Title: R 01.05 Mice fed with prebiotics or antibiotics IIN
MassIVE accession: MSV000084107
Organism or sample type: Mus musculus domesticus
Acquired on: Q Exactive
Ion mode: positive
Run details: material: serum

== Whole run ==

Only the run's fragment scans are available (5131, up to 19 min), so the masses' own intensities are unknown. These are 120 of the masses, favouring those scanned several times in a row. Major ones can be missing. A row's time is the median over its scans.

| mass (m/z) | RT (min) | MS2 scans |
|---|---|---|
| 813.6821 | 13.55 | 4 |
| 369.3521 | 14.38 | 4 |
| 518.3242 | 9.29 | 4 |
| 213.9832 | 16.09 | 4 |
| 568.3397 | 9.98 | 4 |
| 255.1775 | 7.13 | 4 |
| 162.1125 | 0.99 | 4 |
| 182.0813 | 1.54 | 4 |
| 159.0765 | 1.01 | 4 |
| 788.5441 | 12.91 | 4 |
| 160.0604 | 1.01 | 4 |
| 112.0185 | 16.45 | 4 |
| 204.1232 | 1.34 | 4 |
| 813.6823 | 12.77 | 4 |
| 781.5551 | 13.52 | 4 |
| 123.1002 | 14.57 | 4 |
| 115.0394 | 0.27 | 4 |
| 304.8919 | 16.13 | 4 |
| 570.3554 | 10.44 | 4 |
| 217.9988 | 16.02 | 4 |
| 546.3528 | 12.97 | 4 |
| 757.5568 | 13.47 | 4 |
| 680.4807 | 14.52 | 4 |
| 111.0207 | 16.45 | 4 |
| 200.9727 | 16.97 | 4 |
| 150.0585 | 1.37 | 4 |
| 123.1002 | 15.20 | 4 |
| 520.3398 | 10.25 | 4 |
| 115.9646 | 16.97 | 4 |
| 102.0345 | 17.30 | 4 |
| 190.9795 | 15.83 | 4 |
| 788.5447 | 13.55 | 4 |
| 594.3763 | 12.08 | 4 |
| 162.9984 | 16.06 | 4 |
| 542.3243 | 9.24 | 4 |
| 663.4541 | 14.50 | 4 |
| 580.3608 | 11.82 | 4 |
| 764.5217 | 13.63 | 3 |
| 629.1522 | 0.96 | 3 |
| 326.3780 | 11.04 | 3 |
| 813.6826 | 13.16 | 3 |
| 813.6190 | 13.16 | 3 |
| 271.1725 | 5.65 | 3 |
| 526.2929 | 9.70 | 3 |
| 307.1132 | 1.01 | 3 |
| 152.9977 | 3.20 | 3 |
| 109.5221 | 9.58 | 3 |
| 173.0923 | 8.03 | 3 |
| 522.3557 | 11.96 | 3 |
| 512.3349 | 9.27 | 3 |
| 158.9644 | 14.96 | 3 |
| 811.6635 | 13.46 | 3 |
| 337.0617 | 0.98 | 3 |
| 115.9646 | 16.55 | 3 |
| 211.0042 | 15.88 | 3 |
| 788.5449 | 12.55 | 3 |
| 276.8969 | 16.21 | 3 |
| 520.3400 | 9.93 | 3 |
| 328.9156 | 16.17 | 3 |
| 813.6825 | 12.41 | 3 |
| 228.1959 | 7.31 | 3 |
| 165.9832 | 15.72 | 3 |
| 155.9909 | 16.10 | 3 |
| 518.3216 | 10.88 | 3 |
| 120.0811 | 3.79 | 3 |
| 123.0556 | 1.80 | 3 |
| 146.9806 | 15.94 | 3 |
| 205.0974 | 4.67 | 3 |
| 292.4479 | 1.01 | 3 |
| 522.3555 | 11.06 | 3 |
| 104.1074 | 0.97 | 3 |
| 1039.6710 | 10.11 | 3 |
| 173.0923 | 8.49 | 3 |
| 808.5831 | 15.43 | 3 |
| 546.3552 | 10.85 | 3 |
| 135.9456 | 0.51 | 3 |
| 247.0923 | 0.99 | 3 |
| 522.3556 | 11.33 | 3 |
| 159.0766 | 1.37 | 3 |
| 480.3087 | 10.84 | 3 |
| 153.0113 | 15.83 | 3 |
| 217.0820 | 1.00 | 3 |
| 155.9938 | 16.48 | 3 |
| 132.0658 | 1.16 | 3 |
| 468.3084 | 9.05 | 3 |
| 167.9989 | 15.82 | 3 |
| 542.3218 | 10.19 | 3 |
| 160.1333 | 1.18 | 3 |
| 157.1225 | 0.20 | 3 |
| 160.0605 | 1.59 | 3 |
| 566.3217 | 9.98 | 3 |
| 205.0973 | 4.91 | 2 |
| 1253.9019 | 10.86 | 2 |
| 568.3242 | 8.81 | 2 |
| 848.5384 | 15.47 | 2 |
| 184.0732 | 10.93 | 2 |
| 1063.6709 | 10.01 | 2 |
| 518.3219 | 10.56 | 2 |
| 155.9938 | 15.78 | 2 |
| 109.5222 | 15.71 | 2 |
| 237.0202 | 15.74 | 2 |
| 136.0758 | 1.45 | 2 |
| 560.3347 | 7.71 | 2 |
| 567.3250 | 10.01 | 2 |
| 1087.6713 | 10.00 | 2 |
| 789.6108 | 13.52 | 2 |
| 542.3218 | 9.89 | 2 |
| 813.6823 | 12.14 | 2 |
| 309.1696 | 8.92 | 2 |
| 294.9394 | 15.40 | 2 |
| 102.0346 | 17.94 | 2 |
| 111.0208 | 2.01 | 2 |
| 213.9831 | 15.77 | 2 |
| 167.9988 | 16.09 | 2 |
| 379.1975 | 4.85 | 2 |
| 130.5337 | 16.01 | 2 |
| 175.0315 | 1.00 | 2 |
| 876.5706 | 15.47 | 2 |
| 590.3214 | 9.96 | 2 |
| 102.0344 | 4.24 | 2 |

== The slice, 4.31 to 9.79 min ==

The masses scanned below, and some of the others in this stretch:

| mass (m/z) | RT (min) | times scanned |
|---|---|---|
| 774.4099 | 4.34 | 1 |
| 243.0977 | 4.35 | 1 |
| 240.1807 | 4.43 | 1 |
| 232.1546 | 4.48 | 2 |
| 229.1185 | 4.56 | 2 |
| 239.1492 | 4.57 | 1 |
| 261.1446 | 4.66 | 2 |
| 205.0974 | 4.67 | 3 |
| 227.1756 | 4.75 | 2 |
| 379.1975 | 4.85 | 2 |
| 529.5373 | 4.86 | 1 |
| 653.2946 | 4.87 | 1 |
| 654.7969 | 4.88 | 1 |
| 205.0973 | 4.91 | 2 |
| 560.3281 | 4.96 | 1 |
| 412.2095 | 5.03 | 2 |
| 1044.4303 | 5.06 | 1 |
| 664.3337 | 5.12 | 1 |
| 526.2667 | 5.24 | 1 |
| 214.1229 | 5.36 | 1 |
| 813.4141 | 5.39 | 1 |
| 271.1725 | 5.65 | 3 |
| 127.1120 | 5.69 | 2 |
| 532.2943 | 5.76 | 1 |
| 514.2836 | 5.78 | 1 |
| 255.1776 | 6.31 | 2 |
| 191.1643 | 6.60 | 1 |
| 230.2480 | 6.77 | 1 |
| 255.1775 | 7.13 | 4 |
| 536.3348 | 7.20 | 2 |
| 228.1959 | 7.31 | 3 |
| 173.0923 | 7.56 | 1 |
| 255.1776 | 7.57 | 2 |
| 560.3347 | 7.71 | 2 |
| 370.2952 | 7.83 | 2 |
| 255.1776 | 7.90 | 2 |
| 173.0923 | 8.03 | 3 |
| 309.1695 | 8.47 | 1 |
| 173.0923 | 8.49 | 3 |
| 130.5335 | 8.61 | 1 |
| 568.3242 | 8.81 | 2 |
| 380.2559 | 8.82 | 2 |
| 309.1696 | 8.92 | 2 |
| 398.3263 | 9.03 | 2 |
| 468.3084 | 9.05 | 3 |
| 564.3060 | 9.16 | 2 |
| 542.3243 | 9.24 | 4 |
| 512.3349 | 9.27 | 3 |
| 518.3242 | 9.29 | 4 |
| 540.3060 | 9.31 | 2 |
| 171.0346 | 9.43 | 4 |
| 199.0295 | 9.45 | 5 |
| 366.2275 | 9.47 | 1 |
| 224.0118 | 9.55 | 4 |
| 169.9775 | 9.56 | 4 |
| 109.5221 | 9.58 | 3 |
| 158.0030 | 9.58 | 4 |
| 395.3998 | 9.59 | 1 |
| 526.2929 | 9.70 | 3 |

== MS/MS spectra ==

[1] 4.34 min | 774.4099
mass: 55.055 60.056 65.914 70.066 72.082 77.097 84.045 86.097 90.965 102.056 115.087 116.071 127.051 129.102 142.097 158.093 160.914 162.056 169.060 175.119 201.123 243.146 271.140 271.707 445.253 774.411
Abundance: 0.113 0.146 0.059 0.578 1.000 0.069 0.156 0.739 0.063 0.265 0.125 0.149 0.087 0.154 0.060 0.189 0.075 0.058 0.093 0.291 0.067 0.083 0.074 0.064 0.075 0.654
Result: Ion C31H56N11O12+, likely [M+H]+ of C31H55N11O12; structure open.
Fragment ions: m/z 774.411 C31H56N11O12+ precursor; m/z 243.146 C10H19N4O3+; m/z 175.119 C6H15N4O2+; m/z 162.056 C9H8NO2+; m/z 158.093 C6H12N3O2+; m/z 129.102 C6H13N2O+; m/z 127.051 C5H7N2O2+; m/z 116.071 C5H10NO2+; m/z 115.087 C5H11N2O+; m/z 102.056 C4H8NO2+; m/z 86.097 C5H12N+; m/z 84.045 C4H6NO+; m/z 72.082 C4H10N+; m/z 70.066 C4H8N+; m/z 55.055 C4H7+

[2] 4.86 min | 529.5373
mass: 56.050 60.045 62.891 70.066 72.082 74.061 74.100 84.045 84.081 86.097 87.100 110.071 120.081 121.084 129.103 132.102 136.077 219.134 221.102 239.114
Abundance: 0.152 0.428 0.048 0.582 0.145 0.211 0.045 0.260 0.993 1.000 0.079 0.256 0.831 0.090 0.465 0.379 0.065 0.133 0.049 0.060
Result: Small ions: 136.077 C8H10NO+, 129.103 C6H13N2O+, 120.081 C8H10N+, 110.071 C5H8N3+, 86.097 C5H12N+, 84.081 C5H10N+, 84.045 C4H6NO+, 74.061 C3H8NO+, 72.082 C4H10N+, 70.066 C4H8N+, 60.045 C2H6NO+, 56.050 C3H6N+. Possible markers: 120.081 (phenylalanine immonium), 110.071 (histidine immonium), 86.097 (leucine or isoleucine immonium).

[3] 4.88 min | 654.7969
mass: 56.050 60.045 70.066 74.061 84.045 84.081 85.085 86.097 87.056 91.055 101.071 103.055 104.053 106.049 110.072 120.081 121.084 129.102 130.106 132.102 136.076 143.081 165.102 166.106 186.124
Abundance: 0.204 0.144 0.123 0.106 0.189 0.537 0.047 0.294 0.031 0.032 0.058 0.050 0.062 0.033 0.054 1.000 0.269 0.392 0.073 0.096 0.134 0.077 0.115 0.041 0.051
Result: Small ions: 120.081 C8H10N+, 110.072 C5H8N3+, 103.055 C8H7+, 101.071 C4H9N2O+, 86.097 C5H12N+, 84.081 C5H10N+, 84.045 C4H6NO+, 74.061 C3H8NO+, 70.066 C4H8N+, 60.045 C2H6NO+, 56.050 C3H6N+. Possible markers: 120.081 (phenylalanine immonium), 86.097 (leucine or isoleucine immonium), 84.081 (lysine or pipecolate immonium).

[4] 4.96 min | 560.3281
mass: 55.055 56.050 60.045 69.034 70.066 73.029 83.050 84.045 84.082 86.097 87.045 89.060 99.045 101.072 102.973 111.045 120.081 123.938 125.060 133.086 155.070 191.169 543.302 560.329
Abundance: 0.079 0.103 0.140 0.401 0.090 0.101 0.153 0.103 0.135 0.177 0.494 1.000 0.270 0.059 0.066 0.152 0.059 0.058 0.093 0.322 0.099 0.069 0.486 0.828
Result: Best ion formula, uncertain: C24H50NO13+.
Fragment ions: m/z 560.329 C24H50NO13+ precursor; m/z 543.302 C24H47O13+ (loss of NH3); m/z 133.086 C6H13O3+; m/z 125.060 C7H9O2+; m/z 111.045 C6H7O2+; m/z 99.045 C5H7O2+; m/z 89.060 C4H9O2+; m/z 87.045 C4H7O2+; m/z 83.050 C5H7O+; m/z 73.029 C3H5O2+; m/z 69.034 C4H5O+; m/z 55.055 C4H7+

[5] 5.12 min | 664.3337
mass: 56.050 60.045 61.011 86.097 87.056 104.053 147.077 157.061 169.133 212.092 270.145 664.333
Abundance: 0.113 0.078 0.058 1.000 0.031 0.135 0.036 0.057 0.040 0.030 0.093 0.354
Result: Ion formula C27H50N7O10S+; adduct and structure open. Class: Carboxylic acids and derivatives.
Fragment ions: m/z 664.333 C27H50N7O10S+ precursor; m/z 157.061 C6H9N2O3+; m/z 104.053 C4H10NS+; m/z 86.097 C5H12N+; m/z 61.011 C2H5S+; m/z 60.045 C2H6NO+; m/z 56.050 C3H6N+

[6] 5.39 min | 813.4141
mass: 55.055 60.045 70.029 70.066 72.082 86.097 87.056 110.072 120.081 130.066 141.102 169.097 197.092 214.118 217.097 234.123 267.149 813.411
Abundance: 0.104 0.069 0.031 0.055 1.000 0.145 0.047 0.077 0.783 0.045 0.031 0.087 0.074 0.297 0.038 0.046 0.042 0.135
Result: Ion formula C39H57N8O11+; adduct and structure open.
Fragment ions: m/z 813.411 C39H57N8O11+ precursor; m/z 214.118 C7H14N6O2+•; m/z 197.092 C9H13N2O3+; m/z 169.097 C8H13N2O2+; m/z 130.066 C9H8N+; m/z 120.081 C8H10N+; m/z 110.072 C5H8N3+; m/z 87.056 C3H7N2O+; m/z 86.097 C5H12N+; m/z 72.082 C4H10N+; m/z 70.066 C4H8N+; m/z 60.045 C2H6NO+; m/z 55.055 C4H7+

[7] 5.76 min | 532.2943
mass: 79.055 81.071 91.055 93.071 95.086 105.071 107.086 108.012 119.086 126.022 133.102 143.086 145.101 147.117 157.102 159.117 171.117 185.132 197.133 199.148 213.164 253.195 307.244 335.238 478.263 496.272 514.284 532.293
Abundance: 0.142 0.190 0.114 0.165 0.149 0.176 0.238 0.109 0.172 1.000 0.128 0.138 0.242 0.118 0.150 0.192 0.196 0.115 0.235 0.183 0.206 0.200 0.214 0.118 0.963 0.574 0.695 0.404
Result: Ion C26H46NO8S+, likely [M+H]+ of C26H45NO8S; structure open. Class: Steroids and steroid derivatives.
Candidates for C26H45NO8S [M+H]+, with the chance of each: 0.23 CC(CC(O)C(=O)NCCS(=O)(=O)O)C1CCC2C3C(O)CC4CC(O)CCC4(C)C3CC(O)C12C; 0.07 CC(CC(O)C(=O)NCCS(=O)(=O)O)C1CC(O)C2C3C(O)CC4CC(O)CCC4(C)C3CCC12C; 0.70 not listed
Fragment ions: m/z 532.293 C26H46NO8S+ precursor; m/z 514.284 C26H44NO7S+ (loss of H2O); m/z 478.263 C26H40NO5S+ (loss of 3 H2O); m/z 335.238 C24H31O+; m/z 307.244 C23H31+; m/z 213.164 C16H21+; m/z 199.148 C15H19+; m/z 197.133 C15H17+; m/z 185.132 C14H17+; m/z 171.117 C13H15+; m/z 159.117 C12H15+; m/z 157.102 C12H13+; m/z 147.117 C11H15+; m/z 145.101 C11H13+; m/z 143.086 C11H11+; m/z 133.102 C10H13+; m/z 126.022 C2H8NO3S+; m/z 119.086 C9H11+; m/z 108.012 C2H6NO2S+; m/z 107.086 C8H11+; m/z 105.071 C8H9+; m/z 95.086 C7H11+; m/z 93.071 C7H9+; m/z 91.055 C7H7+; m/z 81.071 C6H9+; m/z 79.055 C6H7+

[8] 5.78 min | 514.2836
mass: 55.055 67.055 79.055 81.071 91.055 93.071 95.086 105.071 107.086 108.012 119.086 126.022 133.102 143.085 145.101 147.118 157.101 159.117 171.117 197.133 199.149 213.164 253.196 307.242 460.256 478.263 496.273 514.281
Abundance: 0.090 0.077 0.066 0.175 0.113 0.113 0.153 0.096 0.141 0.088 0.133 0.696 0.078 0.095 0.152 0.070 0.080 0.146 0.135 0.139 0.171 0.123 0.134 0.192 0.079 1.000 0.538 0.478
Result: Elutes with scan 7, and the two masses fit one molecule, C26H45NO8S, as [M+H]+ there and [M+H-H2O]+ here. So this ion is probably C26H44NO7S+.
Fragment ions: m/z 514.281 C26H44NO7S+ precursor; m/z 496.273 C26H42NO6S+ (loss of H2O); m/z 478.263 C26H40NO5S+ (loss of 2 H2O); m/z 460.256 C26H38NO4S+ (loss of 3 H2O); m/z 307.242 C23H31+; m/z 253.196 C19H25+; m/z 213.164 C16H21+; m/z 199.149 C15H19+; m/z 197.133 C15H17+; m/z 171.117 C13H15+; m/z 159.117 C12H15+; m/z 157.101 C12H13+; m/z 147.118 C11H15+; m/z 145.101 C11H13+; m/z 143.085 C11H11+; m/z 133.102 C10H13+; m/z 126.022 C2H8NO3S+; m/z 119.086 C9H11+; m/z 108.012 C2H6NO2S+; m/z 107.086 C8H11+; m/z 105.071 C8H9+; m/z 95.086 C7H11+; m/z 93.071 C7H9+; m/z 91.055 C7H7+; m/z 81.071 C6H9+; m/z 79.055 C6H7+; m/z 67.055 C5H7+; m/z 55.055 C4H7+

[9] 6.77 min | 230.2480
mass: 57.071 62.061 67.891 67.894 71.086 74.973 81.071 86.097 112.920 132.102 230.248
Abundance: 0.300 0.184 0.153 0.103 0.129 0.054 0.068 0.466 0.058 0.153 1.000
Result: Ion C14H32NO+, likely [M+H]+ of C14H31NO; structure open.
Fragment ions: m/z 230.248 C14H32NO+ precursor; m/z 86.097 C5H12N+ (loss of C9H20O); m/z 81.071 C6H9+; m/z 71.086 C5H11+ (loss of C9H21NO); m/z 62.061 C2H8NO+ (loss of C12H24); m/z 57.071 C4H9+ (loss of C10H23NO)

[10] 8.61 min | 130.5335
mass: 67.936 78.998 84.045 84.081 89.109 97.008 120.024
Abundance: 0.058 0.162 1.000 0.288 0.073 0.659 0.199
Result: Unassigned.

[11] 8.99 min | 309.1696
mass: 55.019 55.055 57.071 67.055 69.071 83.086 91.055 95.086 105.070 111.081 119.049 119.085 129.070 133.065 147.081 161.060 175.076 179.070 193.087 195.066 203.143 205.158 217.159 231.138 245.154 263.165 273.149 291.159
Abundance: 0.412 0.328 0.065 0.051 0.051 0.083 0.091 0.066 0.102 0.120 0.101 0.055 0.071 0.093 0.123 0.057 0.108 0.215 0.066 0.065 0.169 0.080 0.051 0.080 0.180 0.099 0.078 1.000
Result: Ion formula C17H25O5+; adduct and structure open.
Fragment ions: m/z 273.149 C17H21O3+ (loss of 2 H2O); m/z 263.165 C16H23O3+ (loss of CH2O2); m/z 245.154 C16H21O2+ (loss of CH2O2 + H2O); m/z 231.138 C15H19O2+ (loss of C2H6O3); m/z 217.159 C15H21O+ (loss of C2H4O4); m/z 203.143 C14H19O+ (loss of C3H6O4); m/z 195.066 C10H11O4+ (loss of C7H14O); m/z 193.087 C11H13O3+ (loss of C6H12O2); m/z 179.070 C10H11O3+ (loss of C7H14O2); m/z 175.076 C11H11O2+ (loss of C6H14O3); m/z 161.060 C10H9O2+ (loss of C7H16O3); m/z 147.081 C10H11O+ (loss of C7H14O4); m/z 133.065 C9H9O+ (loss of C8H16O4); m/z 129.070 C10H9+ (loss of C7H16O5); m/z 119.085 C9H11+ (loss of C8H14O5); m/z 119.049 C8H7O+ (loss of C9H18O4); m/z 111.081 C7H11O+ (loss of C10H14O4); m/z 105.070 C8H9+; m/z 95.086 C7H11+; m/z 91.055 C7H7+; m/z 83.086 C6H11+; m/z 69.071 C5H9+; m/z 67.055 C5H7+; m/z 57.071 C4H9+; m/z 55.055 C4H7+; m/z 55.019 C3H3O+

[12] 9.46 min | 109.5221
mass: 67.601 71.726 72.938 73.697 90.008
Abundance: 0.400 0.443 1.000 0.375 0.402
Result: Likely inorganic or metal-containing ion. This scan alone may not settle the call.

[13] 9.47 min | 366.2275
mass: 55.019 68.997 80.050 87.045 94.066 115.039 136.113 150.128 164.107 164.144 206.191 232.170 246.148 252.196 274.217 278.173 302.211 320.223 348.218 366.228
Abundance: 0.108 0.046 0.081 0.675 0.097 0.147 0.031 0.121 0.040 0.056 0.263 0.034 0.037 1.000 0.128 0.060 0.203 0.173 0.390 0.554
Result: Ion C20H32NO5+, likely [M+H]+ of C20H31NO5; structure open.
Fragment ions: m/z 366.228 C20H32NO5+ precursor; m/z 348.218 C20H30NO4+ (loss of H2O); m/z 320.223 C19H30NO3+ (loss of CH2O2); m/z 274.217 C18H28NO+ (loss of C2H4O4); m/z 206.191 C14H24N+ (loss of C6H8O5); m/z 164.144 C11H18N+; m/z 164.107 C10H14NO+; m/z 150.128 C10H16N+; m/z 115.039 C5H7O3+; m/z 94.066 C6H8N+; m/z 87.045 C4H7O2+; m/z 80.050 C5H6N+; m/z 68.997 C3HO2+; m/z 55.019 C3H3O+

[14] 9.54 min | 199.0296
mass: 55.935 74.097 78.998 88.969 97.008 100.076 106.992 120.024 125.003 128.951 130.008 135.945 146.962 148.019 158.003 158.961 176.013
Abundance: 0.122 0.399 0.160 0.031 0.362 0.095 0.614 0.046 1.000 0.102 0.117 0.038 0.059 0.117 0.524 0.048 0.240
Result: Unassigned.

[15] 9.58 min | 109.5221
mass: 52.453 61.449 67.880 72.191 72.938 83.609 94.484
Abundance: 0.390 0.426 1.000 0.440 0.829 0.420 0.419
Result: Likely inorganic or metal-containing ion.

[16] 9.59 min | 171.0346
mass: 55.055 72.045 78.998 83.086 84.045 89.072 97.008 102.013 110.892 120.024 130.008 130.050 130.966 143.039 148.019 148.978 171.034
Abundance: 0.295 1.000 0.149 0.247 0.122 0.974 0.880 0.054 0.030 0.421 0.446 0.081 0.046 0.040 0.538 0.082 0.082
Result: Small ions: 84.045 C4H6NO+, 55.055 C4H7+.

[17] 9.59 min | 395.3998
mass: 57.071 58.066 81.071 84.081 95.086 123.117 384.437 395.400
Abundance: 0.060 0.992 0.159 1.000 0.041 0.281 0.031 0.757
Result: Likely N-(2,2,6,6-tetramethylpiperidin-4-yl)hexadecanamide, CCCCCCCCCCCCCCCC(=O)NC1CC(C)(C)NC(C)(C)C1 or a close isomer (C25H50N2O, [M+H]+). Class: Fatty Acyls.
Fragment ions: m/z 395.400 C25H51N2O+ precursor; m/z 123.117 C9H15+; m/z 95.086 C7H11+; m/z 84.081 C5H10N+; m/z 81.071 C6H9+; m/z 58.066 C3H8N+; m/z 57.071 C4H9+

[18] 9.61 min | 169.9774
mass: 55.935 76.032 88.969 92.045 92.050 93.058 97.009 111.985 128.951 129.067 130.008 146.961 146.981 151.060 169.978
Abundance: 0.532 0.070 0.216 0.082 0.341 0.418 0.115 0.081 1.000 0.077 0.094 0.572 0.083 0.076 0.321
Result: Likely inorganic or metal-containing ion.

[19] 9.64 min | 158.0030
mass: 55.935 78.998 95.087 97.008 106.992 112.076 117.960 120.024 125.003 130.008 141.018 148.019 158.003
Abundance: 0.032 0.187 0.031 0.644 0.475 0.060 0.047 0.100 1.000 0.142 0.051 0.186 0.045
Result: Precursor loses CO to 130.008.

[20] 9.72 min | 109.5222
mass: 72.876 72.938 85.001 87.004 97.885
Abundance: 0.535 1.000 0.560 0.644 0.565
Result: Likely inorganic or metal-containing ion.

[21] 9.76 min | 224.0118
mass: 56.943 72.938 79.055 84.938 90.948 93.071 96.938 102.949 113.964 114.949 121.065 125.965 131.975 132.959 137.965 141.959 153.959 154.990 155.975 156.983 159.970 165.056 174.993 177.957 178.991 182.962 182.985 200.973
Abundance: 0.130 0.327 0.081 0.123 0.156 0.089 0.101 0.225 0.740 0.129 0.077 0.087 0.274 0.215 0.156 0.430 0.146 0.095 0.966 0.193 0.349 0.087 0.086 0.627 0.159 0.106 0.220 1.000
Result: Likely inorganic or metal-containing ion.

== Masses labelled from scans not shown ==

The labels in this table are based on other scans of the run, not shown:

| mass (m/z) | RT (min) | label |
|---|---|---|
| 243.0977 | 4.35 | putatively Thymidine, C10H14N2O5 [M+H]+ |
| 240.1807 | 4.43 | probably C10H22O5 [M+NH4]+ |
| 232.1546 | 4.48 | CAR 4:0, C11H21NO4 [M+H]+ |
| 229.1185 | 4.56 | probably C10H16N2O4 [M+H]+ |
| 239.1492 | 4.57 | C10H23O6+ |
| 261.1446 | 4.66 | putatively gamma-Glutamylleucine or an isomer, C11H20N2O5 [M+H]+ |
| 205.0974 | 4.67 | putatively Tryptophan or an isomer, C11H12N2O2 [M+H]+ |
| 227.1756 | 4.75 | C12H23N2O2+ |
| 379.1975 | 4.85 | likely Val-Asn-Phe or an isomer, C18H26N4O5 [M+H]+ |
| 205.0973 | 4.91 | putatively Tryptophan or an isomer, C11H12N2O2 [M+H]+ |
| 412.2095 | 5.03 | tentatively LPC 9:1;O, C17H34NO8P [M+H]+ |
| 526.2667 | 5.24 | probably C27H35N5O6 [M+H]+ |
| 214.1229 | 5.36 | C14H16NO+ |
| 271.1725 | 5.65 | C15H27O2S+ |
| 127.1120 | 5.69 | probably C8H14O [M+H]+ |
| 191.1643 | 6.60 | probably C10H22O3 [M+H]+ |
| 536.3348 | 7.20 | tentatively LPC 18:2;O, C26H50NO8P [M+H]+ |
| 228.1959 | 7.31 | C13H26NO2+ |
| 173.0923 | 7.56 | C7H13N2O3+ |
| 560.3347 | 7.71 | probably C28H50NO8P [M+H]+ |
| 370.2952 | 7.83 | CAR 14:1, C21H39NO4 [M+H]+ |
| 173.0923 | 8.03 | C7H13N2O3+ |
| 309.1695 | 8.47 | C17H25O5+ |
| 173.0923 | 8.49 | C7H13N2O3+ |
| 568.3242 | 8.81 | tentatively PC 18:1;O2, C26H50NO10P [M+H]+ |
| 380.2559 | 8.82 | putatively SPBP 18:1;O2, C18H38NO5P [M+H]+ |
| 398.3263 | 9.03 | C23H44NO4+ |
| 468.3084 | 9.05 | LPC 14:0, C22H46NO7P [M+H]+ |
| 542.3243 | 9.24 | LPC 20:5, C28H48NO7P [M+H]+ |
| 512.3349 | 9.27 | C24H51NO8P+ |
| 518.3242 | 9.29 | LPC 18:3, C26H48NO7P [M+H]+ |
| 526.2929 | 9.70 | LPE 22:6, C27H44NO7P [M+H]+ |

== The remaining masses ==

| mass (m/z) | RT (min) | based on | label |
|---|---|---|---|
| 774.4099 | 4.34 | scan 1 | probably C31H55N11O12 [M+H]+ |
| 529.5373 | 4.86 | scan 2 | unlabelled |
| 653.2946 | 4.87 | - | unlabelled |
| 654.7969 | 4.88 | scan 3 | unlabelled |
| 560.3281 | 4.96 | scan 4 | tentatively C24H50NO13+ |
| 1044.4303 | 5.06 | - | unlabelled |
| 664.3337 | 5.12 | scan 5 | C27H50N7O10S+ |
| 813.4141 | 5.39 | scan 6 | C39H57N8O11+ |
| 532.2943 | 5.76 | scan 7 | probably C26H45NO8S [M+H]+ |
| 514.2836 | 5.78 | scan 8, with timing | probably [M+H-H2O]+ of the molecule that gives 532.2943 (C26H45NO8S) |
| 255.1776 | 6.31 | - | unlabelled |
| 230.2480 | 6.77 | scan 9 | probably C14H31NO [M+H]+ |
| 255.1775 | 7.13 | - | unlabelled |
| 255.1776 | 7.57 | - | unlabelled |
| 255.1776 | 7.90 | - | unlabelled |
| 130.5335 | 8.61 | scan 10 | unlabelled |
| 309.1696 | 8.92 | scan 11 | C17H25O5+ |
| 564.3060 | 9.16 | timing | probably [M+Na]+ of the molecule that gives 542.3243 (LPC 20:5) |
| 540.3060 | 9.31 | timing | probably [M+Na]+ of the molecule that gives 518.3242 (LPC 18:3) |
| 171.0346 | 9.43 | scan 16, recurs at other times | unlabelled (perhaps background, or a peak's tail) |
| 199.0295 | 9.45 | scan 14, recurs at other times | unlabelled (perhaps background, or a peak's tail) |
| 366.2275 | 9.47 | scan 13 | probably C20H31NO5 [M+H]+ |
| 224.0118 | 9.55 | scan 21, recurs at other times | probably an inorganic or metal-containing ion (perhaps background, or a peak's tail) |
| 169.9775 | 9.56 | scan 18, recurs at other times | probably an inorganic or metal-containing ion (perhaps background, or a peak's tail) |
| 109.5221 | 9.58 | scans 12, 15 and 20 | probably an inorganic or metal-containing ion |
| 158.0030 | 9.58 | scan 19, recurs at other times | unlabelled (perhaps background, or a peak's tail) |
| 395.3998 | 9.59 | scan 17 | likely N-(2,2,6,6-tetramethylpiperidin-4-yl)hexadecanamide or an isomer, C25H50N2O [M+H]+, usually a lab contaminant |

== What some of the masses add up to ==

- At 5.76 min, 2 masses probably come from one molecule, C26H45NO8S: 532.2943 [M+H]+ and 514.2836 [M+H-H2O]+.
- At 9.24 min, 2 masses probably come from one molecule, LPC 20:5 (C28H48NO7P): 542.3243 [M+H]+ and 564.3060 [M+Na]+.
- At 9.29 min, 2 masses probably come from one molecule, LPC 18:3 (C26H48NO7P): 518.3242 [M+H]+ and 540.3060 [M+Na]+.